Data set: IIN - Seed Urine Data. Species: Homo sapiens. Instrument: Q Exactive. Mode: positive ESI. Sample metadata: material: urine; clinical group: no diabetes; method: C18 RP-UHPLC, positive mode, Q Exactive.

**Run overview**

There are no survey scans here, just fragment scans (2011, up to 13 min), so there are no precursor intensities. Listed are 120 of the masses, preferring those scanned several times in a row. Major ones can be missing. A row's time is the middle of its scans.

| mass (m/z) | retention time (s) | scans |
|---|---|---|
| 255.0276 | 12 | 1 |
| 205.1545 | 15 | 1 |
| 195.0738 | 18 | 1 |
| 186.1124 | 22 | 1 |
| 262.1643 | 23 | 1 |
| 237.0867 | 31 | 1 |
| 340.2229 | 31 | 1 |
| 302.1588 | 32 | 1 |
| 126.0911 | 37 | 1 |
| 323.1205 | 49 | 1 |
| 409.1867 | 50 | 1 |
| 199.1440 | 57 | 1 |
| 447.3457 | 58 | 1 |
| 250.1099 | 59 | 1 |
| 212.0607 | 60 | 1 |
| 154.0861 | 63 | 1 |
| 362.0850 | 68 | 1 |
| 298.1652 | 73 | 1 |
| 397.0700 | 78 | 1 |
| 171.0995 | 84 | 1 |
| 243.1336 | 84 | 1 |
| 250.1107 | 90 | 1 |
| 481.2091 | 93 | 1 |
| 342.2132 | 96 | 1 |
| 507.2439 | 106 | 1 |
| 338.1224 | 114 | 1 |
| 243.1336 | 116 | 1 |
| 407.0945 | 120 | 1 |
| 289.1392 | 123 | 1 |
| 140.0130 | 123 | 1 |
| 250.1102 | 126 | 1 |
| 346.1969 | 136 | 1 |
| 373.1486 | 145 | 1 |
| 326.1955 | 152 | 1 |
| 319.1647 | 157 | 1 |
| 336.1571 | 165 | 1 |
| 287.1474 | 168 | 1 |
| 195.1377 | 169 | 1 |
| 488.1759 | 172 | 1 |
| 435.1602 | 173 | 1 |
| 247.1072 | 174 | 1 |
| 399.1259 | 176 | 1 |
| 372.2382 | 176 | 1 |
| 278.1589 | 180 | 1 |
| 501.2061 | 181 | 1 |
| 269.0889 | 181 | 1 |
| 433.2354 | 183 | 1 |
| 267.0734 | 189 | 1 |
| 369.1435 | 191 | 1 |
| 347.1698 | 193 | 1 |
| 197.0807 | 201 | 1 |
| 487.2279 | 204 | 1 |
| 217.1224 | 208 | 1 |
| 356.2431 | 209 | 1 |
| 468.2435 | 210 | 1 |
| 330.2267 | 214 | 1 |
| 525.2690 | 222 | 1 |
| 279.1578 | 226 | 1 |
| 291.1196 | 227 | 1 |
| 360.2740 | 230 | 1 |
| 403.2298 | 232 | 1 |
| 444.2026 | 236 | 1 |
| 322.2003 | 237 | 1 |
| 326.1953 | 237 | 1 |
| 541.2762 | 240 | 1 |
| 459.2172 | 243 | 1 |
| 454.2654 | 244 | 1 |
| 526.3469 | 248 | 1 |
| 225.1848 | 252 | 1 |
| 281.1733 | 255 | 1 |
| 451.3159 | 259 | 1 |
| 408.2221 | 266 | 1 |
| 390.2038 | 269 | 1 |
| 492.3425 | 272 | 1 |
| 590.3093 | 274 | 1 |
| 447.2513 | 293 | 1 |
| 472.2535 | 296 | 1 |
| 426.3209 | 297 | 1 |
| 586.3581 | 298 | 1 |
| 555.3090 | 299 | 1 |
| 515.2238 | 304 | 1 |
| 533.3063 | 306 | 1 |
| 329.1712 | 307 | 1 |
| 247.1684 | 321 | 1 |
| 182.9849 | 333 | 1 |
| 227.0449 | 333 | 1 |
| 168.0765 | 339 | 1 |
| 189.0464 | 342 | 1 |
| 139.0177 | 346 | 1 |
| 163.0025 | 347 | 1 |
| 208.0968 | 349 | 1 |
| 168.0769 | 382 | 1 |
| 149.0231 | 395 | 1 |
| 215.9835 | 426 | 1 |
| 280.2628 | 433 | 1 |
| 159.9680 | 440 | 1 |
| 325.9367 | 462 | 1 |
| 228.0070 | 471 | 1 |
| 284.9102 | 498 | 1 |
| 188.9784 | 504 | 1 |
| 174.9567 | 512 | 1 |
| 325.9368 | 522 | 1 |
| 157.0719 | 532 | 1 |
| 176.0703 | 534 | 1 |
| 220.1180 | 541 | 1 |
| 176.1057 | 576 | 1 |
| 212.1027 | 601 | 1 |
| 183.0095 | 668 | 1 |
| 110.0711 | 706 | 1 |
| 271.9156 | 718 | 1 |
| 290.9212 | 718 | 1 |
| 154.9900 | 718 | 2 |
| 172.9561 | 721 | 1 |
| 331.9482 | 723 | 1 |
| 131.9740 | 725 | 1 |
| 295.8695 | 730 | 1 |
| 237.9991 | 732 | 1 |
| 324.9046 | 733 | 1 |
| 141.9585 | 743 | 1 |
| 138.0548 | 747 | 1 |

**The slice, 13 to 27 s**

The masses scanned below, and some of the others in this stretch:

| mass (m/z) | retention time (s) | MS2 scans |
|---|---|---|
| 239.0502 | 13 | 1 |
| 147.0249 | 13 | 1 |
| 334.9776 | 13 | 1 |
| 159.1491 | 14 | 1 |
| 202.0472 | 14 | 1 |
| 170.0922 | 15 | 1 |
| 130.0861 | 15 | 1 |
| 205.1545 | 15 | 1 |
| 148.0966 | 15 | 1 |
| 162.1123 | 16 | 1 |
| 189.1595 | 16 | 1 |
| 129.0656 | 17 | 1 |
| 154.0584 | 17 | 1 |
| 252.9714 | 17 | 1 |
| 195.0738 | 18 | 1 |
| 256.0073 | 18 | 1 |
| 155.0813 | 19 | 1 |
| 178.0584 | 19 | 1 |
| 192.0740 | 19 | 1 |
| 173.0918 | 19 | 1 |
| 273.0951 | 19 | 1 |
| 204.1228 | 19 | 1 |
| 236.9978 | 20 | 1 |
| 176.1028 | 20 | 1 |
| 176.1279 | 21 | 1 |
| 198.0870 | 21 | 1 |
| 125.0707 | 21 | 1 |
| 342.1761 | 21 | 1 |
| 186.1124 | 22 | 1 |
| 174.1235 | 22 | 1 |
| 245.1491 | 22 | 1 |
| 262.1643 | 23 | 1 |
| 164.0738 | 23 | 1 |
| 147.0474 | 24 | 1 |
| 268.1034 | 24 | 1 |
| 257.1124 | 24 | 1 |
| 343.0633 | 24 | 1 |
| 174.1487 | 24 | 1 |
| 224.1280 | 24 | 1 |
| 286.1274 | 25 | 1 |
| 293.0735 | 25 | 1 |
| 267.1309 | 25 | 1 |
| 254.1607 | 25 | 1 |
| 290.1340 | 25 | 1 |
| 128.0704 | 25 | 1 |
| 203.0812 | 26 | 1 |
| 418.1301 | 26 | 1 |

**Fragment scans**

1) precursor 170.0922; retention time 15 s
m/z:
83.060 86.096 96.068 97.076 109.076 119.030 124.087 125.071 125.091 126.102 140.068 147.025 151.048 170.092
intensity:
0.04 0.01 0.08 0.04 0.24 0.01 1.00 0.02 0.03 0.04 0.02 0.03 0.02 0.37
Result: 1-Methyl-L-histidine, C7H11N3O2, [M+H]+, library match (level 2). SMILES Cn1cnc(CC(N)C(=O)O)c1 Alternative with the same formula: 3-methylhistidine (Cn1cncc1CC(N)C(=O)O). Belongs to Organic acids and derivatives / Carboxylic acids and derivatives.
Peak assignments:
- 83.060 = C4H7N2+ (loss of C3H5NO2)
- 97.076 = C5H9N2+ (loss of C2H3NO2)
- 109.076 = C6H9N2+ (loss of CH3NO2)
- 124.087 = C6H10N3+ (loss of CH2O2)
- 125.071 = C6H9N2O+ (loss of CH3NO)
- 170.092 = C7H12N3O2+ (precursor)

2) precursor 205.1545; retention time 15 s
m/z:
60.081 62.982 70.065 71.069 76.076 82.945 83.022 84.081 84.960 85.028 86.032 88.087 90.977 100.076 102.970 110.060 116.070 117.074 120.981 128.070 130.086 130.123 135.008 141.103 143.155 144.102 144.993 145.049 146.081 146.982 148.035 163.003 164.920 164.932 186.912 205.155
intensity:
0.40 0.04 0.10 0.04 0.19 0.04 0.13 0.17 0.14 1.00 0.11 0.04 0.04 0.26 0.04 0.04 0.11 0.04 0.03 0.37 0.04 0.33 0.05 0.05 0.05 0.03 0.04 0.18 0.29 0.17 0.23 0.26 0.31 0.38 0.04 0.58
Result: Best ion formula, uncertain: C9H21N2O3+.
Peak assignments:
- 60.081 = C3H10N+ (loss of C6H11NO3)
- 70.065 = C4H8N+ (loss of C5H13NO3)
- 76.076 = C3H10NO+ (loss of C6H11NO2)
- 84.081 = C5H10N+ (loss of C4H11NO3)
- 85.028 = C4H5O2+
- 100.076 = C5H10NO+ (loss of C4H11NO2)
- 116.070 = C5H10NO2+ (loss of C4H11NO)
- 128.070 = C6H10NO2+
- 130.123 = C7H16NO+ (loss of C2H5NO2)
- 141.103 = C7H13N2O+
- 143.155 = C8H19N2+ (loss of CH2O3)
- 146.081 = C6H12NO3+ (loss of C3H9N)
- 205.155 = C9H21N2O3+ (precursor)
Candidates, with the chance of each:
- 3-Hydroxy-N6,N6,N6-trimethyl-lysine, C[N+](C)(C)CCCC(O)C(N)C(=O)O as [M]+, p=0.09
- 3-Hydroxy-N6,N6,N6-trimethyl-lysine, C[N+](C)(C)CCCC(O)C(N)C(=O)[O-] as [M+H]+, p=0.04
- other, p=0.87

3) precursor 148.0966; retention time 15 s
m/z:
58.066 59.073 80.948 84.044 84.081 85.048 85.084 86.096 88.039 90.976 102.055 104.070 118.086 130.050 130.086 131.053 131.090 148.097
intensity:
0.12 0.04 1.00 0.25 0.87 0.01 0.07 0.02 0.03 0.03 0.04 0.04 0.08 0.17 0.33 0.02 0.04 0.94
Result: The ion is C6H14NO3+. Likely class: Carboxylic acids and derivatives.
Peak assignments:
- 58.066 = C3H8N+ (loss of C3H6O3)
- 84.044 = C4H6NO+
- 84.081 = C5H10N+ (loss of CH2O2 + H2O)
- 104.070 = C4H10NO2+ (loss of C2H4O)
- 118.086 = C5H12NO2+ (loss of CH2O)
- 130.086 = C6H12NO2+ (loss of H2O)
- 148.097 = C6H14NO3+ (precursor)

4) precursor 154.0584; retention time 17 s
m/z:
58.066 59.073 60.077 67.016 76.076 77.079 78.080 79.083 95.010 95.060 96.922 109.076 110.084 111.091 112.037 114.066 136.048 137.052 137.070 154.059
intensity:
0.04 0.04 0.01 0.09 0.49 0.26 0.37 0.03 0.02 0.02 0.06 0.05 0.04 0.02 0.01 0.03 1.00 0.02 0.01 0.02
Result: Best ion formula, uncertain: C4H9N3NaO2+.

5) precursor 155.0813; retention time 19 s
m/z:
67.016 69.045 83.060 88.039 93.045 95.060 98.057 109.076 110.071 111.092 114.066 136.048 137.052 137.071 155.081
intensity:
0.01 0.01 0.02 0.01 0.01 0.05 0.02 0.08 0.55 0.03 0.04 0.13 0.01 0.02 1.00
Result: C7H11N2O2+; most likely C7H10N2O2 as [M+H]+. No structure assigned.

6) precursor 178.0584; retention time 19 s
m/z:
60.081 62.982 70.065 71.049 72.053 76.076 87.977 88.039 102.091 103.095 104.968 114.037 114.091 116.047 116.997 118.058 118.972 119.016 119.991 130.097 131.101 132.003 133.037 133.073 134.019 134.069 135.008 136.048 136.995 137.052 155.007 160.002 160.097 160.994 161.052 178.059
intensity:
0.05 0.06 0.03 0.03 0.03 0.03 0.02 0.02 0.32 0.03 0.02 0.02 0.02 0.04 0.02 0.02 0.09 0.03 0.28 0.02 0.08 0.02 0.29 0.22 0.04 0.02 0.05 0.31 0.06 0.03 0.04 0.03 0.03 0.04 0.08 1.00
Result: Best ion formula, uncertain: C6H9N3NaO2+. A better scan would help confirm this.

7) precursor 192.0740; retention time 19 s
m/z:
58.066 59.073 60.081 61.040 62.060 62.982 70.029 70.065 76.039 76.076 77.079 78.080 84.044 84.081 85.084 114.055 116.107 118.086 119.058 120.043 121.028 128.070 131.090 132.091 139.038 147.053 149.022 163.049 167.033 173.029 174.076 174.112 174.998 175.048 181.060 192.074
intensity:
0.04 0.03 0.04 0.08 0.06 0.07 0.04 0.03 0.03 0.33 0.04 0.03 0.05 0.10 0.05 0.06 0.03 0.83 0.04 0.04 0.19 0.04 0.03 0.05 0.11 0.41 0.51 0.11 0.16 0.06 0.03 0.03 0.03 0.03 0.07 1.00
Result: Comes out with scan 1, and the two masses fit one molecule, C7H11N3O2, as [M+H]+ there and [M+Na]+ here. The ion is then C7H11N3NaO2+.

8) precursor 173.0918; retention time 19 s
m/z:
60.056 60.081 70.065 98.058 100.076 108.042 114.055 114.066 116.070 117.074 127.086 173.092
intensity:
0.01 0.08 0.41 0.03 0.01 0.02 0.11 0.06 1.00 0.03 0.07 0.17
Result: Likely Glycyl-L-proline, NCC(=O)N1CCCC1C(=O)O or a close isomer (C7H12N2O3, [M+H]+). Likely class: Carboxylic acids and derivatives.
Peak assignments:
- 60.081 = C3H10N+ (loss of C4H3NO3)
- 70.065 = C4H8N+ (loss of C3H5NO3)
- 114.055 = C5H8NO2+ (loss of C2H5NO)
- 116.070 = C5H10NO2+ (loss of C2H3NO)
- 127.086 = C6H11N2O+ (loss of CH2O2)
- 173.092 = C7H13N2O3+ (precursor)

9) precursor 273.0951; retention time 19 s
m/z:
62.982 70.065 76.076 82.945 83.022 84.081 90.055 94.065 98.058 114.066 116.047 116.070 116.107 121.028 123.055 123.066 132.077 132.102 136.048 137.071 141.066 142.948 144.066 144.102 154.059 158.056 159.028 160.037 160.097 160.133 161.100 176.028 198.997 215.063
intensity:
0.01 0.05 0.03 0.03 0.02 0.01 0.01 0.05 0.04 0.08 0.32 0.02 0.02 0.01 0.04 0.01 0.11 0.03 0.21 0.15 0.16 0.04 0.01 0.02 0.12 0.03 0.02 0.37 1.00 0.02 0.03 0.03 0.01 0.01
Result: Best ion formula, uncertain: C11H14N4NaO3+.
Peak assignments:
- 70.065 = C4H8N+
- 94.065 = C6H8N+ (loss of C5H6N3NaO3)
- 98.058 = C3H9NNaO+ (loss of C8H5N3O2)
- 114.066 = C4H8N3O+ (loss of C7H6NNaO2)
- 116.047 = C6H7NNa+ (loss of C5H7N3O3)
- 132.077 = C4H10N3O2+ (loss of C7H4NNaO)
- 136.048 = C4H7N3NaO+ (loss of C7H7NO2)
- 137.071 = C7H9N2O+ (loss of C4H5N2NaO2)
- 141.066 = C6H9N2O2+ (loss of C5H5N2NaO)
- 154.059 = C4H9N3NaO2+ (loss of C7H5NO)
- 160.037 = C7H7NNaO2+ (loss of C4H7N3O)

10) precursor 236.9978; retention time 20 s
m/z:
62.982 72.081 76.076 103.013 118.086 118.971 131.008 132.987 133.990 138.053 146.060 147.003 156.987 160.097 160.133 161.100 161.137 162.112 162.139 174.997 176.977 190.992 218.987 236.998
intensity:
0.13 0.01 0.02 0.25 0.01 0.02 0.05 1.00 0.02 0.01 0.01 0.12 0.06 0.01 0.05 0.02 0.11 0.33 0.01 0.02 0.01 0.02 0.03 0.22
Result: Reads as inorganic or metal-containing ion. A better scan would help confirm this.

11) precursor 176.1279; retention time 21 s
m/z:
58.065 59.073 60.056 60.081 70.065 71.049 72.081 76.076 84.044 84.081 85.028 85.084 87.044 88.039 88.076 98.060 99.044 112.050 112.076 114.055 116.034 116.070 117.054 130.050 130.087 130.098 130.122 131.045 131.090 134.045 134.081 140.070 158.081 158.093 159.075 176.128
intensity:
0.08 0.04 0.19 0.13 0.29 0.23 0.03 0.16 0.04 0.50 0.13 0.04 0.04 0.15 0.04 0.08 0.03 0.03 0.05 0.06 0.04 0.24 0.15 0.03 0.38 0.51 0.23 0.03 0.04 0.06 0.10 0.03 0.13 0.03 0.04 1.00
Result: C8H18NO3+; most likely C8H17NO3 as [M+H]+. No structure assigned.
Peak assignments:
- 58.065 = C3H8N+ (loss of C5H10O3)
- 60.081 = C3H10N+ (loss of C5H8O3)
- 70.065 = C4H8N+ (loss of C4H10O3)
- 71.049 = C4H7O+ (loss of C4H11NO2)
- 72.081 = C4H10N+ (loss of C4H8O3)
- 76.076 = C3H10NO+ (loss of C5H8O2)
- 84.044 = C4H6NO+
- 84.081 = C5H10N+ (loss of C3H8O3)
- 85.028 = C4H5O2+
- 87.044 = C4H7O2+ (loss of C4H11NO)
- 88.039 = C3H6NO2+ (loss of C5H12O)
- 88.076 = C4H10NO+ (loss of C4H8O2)
- 98.060 = C5H8NO+
- 99.044 = C5H7O2+
- 112.076 = C6H10NO+
- 114.055 = C5H8NO2+
- 116.070 = C5H10NO2+ (loss of C3H8O)
- 117.054 = C5H9O3+ (loss of C3H9N)
- 130.087 = C6H12NO2+ (loss of C2H6O)
- 130.122 = C7H16NO+ (loss of CH2O2)
- 134.081 = C5H12NO3+ (loss of C3H6)
- 176.128 = C8H18NO3+ (precursor)

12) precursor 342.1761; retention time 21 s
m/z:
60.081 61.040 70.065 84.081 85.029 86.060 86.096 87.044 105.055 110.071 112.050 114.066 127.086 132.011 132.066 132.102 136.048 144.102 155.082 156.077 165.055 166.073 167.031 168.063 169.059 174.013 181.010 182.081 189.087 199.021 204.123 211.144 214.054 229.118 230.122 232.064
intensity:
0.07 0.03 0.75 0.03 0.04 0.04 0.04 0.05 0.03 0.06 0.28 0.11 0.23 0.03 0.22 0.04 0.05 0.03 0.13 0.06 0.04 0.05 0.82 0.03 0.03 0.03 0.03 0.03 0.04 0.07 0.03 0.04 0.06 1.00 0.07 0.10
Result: Best ion formula, uncertain: C14H24N5O5+. This spectrum alone may not be enough to confirm it.
Peak assignments:
- 60.081 = C3H10N+
- 70.065 = C4H8N+
- 85.029 = C4H5O2+
- 86.096 = C5H12N+
- 87.044 = C4H7O2+
- 110.071 = C5H8N3+
- 112.050 = C4H6N3O+
- 114.066 = C4H8N3O+
- 127.086 = C6H11N2O+
- 132.066 = C5H10NO3+
- 155.082 = C7H11N2O2+ (loss of C7H13N3O3)
- 156.077 = C6H10N3O2+ (loss of C8H14N2O3)
- 166.073 = C6H8N5O+ (loss of C8H16O4)
- 167.031 = C6H5N3O3+•
- 189.087 = C7H13N2O4+ (loss of C7H11N3O)
- 211.144 = C11H19N2O2+ (loss of C3H5N3O3)
- 229.118 = C10H17N2O4+ (loss of C4H7N3O)
Candidates for C14H23N5O5 [M+H]+, with the chance of each:
- CC(C)C(NC(=O)C(N)Cc1cnc[nH]1)C(=O)NC(CO)C(=O)O, p=0.26
- other, p=0.74

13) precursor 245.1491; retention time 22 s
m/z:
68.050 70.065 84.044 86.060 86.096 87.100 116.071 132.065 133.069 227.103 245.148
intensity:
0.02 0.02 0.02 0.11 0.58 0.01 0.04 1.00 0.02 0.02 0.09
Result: Likely CC(C)CC(N)C(=O)N1CC(O)CC1C(=O)O or a close isomer (C11H20N2O4, [M+H]+). Likely class: Carboxylic acids and derivatives.
Peak assignments:
- 86.060 = C4H8NO+ (loss of C7H13NO3)
- 86.096 = C5H12N+ (loss of C6H9NO4)
- 132.065 = C5H10NO3+ (loss of C6H11NO)
- 245.148 = C11H21N2O4+ (precursor)

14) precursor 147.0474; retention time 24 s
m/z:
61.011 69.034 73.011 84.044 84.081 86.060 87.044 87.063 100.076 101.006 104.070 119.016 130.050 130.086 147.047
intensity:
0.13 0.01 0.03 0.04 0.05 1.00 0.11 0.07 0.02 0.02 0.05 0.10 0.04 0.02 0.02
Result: The ion is C6H11O2S+. Another ion of the same compound would help confirm this. Much of the strong signal is not assigned to this ion.

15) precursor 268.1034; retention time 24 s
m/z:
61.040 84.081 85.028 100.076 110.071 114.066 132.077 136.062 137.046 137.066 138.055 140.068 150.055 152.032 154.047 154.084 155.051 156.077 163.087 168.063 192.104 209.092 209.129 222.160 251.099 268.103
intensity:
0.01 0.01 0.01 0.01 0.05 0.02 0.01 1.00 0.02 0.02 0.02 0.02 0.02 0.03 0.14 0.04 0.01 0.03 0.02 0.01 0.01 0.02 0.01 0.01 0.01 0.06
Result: Tentatively Adenosine, Nc1ncnc2c1ncn2C1OC(CO)C(O)C1O (C10H13N5O4, [M+H]+). Likely class: Purine nucleosides.
Peak assignments:
- 110.071 = C5H8N3+ (loss of C5H6N2O4)
- 136.062 = C5H6N5+ (loss of C5H8O4)
- 268.103 = C10H14N5O4+ (precursor)
Candidates for C10H13N5O4 [M+H]+, with the chance of each:
- Adenosine, Nc1ncnc2c1ncn2C1OC(CO)C(O)C1O, p=0.70
- other, p=0.30

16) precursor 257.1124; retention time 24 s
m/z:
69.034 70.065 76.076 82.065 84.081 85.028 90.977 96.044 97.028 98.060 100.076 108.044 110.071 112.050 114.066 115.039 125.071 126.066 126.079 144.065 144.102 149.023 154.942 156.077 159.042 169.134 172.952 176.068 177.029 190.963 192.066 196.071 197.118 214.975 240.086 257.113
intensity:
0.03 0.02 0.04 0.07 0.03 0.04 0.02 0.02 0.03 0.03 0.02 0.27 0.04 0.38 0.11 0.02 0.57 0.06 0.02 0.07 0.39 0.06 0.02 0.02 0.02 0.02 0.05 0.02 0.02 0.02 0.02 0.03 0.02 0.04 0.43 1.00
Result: C11H17N2O5+; most likely C11H16N2O5 as [M+H]+. No structure assigned.
Peak assignments:
- 69.034 = C4H5O+ (loss of C7H12N2O4)
- 76.076 = C3H10NO+ (loss of C8H7NO4)
- 82.065 = C5H8N+ (loss of C6H9NO5)
- 84.081 = C5H10N+ (loss of C6H7NO5)
- 85.028 = C4H5O2+ (loss of C7H12N2O3)
- 97.028 = C5H5O2+ (loss of C6H12N2O3)
- 98.060 = C5H8NO+ (loss of C6H9NO4)
- 108.044 = C6H6NO+ (loss of C5H11NO4)
- 125.071 = C6H9N2O+ (loss of C5H8O4)
- 144.065 = C6H10NO3+ (loss of C5H7NO2)
- 144.102 = C7H14NO2+ (loss of C4H3NO3)
- 149.023 = C8H5O3+
- 240.086 = C11H14NO5+ (loss of NH3)
- 257.113 = C11H17N2O5+ (precursor)
Candidates for C11H16N2O5 [M+H]+, with the chance of each:
- 1-(beta-Ribofuranosyl)-1,4-dihydronicotinamide, NC(=O)C1=CN(C2OC(CO)C(O)C2O)C=CC1, p=0.45
- other, p=0.55

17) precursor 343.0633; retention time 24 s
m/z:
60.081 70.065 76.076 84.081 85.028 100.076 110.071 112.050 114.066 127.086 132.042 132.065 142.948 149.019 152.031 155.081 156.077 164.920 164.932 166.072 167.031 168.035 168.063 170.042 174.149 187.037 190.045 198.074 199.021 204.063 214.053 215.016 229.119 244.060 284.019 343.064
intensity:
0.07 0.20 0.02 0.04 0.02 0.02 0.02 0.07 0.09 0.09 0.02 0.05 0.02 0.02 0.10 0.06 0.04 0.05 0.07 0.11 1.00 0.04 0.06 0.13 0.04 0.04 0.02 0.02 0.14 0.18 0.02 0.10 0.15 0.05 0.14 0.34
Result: Mass differences fit C6H8O6 to 167.031. By mass alone: 127.086 C6H11N2O+, 114.066 C4H8N3O+, 112.050 C4H6N3O+, 70.065 C4H8N+, 60.081 C3H10N+. Formula candidates: C11H15N6O3S2+, score 0.10.

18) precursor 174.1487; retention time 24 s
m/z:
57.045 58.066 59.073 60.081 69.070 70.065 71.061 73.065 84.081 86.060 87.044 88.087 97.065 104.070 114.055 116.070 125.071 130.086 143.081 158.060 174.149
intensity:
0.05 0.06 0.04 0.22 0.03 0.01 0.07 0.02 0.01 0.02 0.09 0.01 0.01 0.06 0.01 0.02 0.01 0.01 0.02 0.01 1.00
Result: The ion is C9H20NO2+. A better scan would help confirm this.
Peak assignments:
- 58.066 = C3H8N+ (loss of C6H12O2)
- 60.081 = C3H10N+ (loss of C6H10O2)
- 69.070 = C5H9+ (loss of C4H11NO2)
- 70.065 = C4H8N+ (loss of C5H12O2)
- 84.081 = C5H10N+ (loss of C4H10O2)
- 86.060 = C4H8NO+ (loss of C5H12O)
- 87.044 = C4H7O2+ (loss of C5H13N)
- 104.070 = C4H10NO2+ (loss of C5H10)
- 116.070 = C5H10NO2+ (loss of C4H10)
- 174.149 = C9H20NO2+ (precursor)

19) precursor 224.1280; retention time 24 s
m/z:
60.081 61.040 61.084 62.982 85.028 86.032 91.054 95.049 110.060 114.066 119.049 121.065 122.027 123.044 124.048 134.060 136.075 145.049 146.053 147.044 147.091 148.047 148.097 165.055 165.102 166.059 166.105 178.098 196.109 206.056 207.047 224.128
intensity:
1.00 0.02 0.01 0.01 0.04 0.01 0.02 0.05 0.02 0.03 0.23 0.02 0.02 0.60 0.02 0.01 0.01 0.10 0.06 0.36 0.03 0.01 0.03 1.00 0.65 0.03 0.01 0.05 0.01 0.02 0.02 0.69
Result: [M]+ of C12H18NO3, probably tyrosine betaine, C[N+](C)(C)C(Cc1ccc(O)cc1)C(=O)O. Likely class: Carboxylic acids and derivatives.
Peak assignments:
- 60.081 = C3H10N+ protonated trimethylamine
- 95.049 = C6H7O+ (loss of C6H11NO2)
- 119.049 = C8H7O+ (loss of C4H11NO2)
- 123.044 = C7H7O2+ (loss of C5H11NO)
- 147.044 = C9H7O2+
- 165.055 = C9H9O3+ (loss of C3H9N)
- 224.128 = C12H18NO3+ (precursor)
Candidates for C12H18NO3 [M]+, with the chance of each:
- tyrosine betaine, C[N+](C)(C)C(Cc1ccc(O)cc1)C(=O)O, p=0.73
- other, p=0.27

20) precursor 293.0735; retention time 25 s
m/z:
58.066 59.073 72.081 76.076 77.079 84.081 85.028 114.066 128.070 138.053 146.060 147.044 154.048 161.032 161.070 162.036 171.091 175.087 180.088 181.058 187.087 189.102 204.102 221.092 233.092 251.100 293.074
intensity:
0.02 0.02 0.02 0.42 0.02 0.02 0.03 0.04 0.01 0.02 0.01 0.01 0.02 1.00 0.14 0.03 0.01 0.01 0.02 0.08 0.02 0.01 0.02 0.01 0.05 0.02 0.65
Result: C11H14N2NaO6+; most likely C11H14N2O6 as [M+Na]+. No structure assigned. Another ion of the same compound would help confirm this.
Peak assignments:
- 76.076 = C3H10NO+
- 161.032 = C6H6N2NaO2+ (loss of C5H8O4)
- 161.070 = C9H9N2O+ (loss of C2H5NaO5)
- 181.058 = C6H10N2NaO3+ (loss of C5H4O3)
- 293.074 = C11H14N2NaO6+ (precursor)

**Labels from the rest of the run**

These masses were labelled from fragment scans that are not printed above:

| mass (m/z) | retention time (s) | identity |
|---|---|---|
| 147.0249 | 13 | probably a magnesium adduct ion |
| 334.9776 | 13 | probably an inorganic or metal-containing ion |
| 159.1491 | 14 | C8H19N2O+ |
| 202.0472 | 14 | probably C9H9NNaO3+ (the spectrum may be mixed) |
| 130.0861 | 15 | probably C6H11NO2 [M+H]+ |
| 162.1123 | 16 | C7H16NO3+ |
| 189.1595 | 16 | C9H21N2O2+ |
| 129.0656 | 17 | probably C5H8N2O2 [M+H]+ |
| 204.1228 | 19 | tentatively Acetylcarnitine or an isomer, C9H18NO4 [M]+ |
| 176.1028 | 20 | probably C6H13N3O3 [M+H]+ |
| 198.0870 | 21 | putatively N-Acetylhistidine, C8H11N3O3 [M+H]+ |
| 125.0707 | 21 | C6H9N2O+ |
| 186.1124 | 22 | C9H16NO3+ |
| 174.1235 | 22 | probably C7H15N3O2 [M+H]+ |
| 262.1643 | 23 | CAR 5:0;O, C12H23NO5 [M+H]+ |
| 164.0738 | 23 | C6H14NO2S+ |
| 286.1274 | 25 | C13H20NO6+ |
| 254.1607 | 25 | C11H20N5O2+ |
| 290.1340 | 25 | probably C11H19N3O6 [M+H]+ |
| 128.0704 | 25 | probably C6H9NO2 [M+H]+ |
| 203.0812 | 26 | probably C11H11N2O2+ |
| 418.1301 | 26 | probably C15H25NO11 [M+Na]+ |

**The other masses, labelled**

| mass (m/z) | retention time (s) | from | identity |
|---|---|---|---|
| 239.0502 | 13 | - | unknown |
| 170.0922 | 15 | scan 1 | putatively 1-Methyl-L-histidine or an isomer, C7H11N3O2 [M+H]+ |
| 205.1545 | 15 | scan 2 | tentatively C9H21N2O3+ |
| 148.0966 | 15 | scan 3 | C6H14NO3+ |
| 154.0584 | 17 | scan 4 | tentatively C4H9N3NaO2+ |
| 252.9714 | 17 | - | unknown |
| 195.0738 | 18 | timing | probably [M+Na]+ of the molecule that gives 173.0918 (likely Glycyl-L-proline or an isomer) |
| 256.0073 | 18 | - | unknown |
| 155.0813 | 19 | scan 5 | probably C7H10N2O2 [M+H]+ |
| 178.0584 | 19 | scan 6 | tentatively C6H9N3NaO2+ |
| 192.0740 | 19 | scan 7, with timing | probably [M+Na]+ of the molecule that gives 170.0922 (putatively 1-Methyl-L-histidine or an isomer) |
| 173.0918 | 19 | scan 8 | likely Glycyl-L-proline or an isomer, C7H12N2O3 [M+H]+ |
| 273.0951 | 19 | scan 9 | tentatively C11H14N4NaO3+ |
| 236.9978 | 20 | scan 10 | probably an inorganic or metal-containing ion |
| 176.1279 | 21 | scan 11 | probably C8H17NO3 [M+H]+ |
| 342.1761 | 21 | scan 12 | tentatively C14H24N5O5+ |
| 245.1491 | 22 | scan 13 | likely CC(C)CC(N)C(=O)N1CC(O)CC1C(=O)O or an isomer, C11H20N2O4 [M+H]+ |
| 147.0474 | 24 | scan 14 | probably C6H11O2S+ (the spectrum may be mixed) |
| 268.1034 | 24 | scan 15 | tentatively Adenosine, C10H13N5O4 [M+H]+ |
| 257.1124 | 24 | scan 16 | probably C11H16N2O5 [M+H]+ |
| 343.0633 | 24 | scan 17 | unknown |
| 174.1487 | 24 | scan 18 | probably C9H20NO2+ |
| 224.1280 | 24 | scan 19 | likely tyrosine betaine, C12H18NO3 [M]+ |
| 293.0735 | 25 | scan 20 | probably C11H14N2O6 [M+Na]+ |
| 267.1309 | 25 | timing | probably [M+Na]+ of the molecule that gives 245.1491 (likely CC(C)CC(N)C(=O)N1CC(O)CC1C(=O)O or an isomer) |

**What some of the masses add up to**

- At 15 s, 2 masses probably come from one molecule, putatively 1-Methyl-L-histidine or an isomer (C7H11N3O2): 170.0922 [M+H]+ and 192.0740 [M+Na]+.
- At 19 s, 2 masses probably come from one molecule, likely Glycyl-L-proline or an isomer (C7H12N2O3): 173.0918 [M+H]+ and 195.0738 [M+Na]+.
- At 22 s, 2 masses probably come from one molecule, likely CC(C)CC(N)C(=O)N1CC(O)CC1C(=O)O or an isomer (C11H20N2O4): 245.1491 [M+H]+ and 267.1309 [M+Na]+.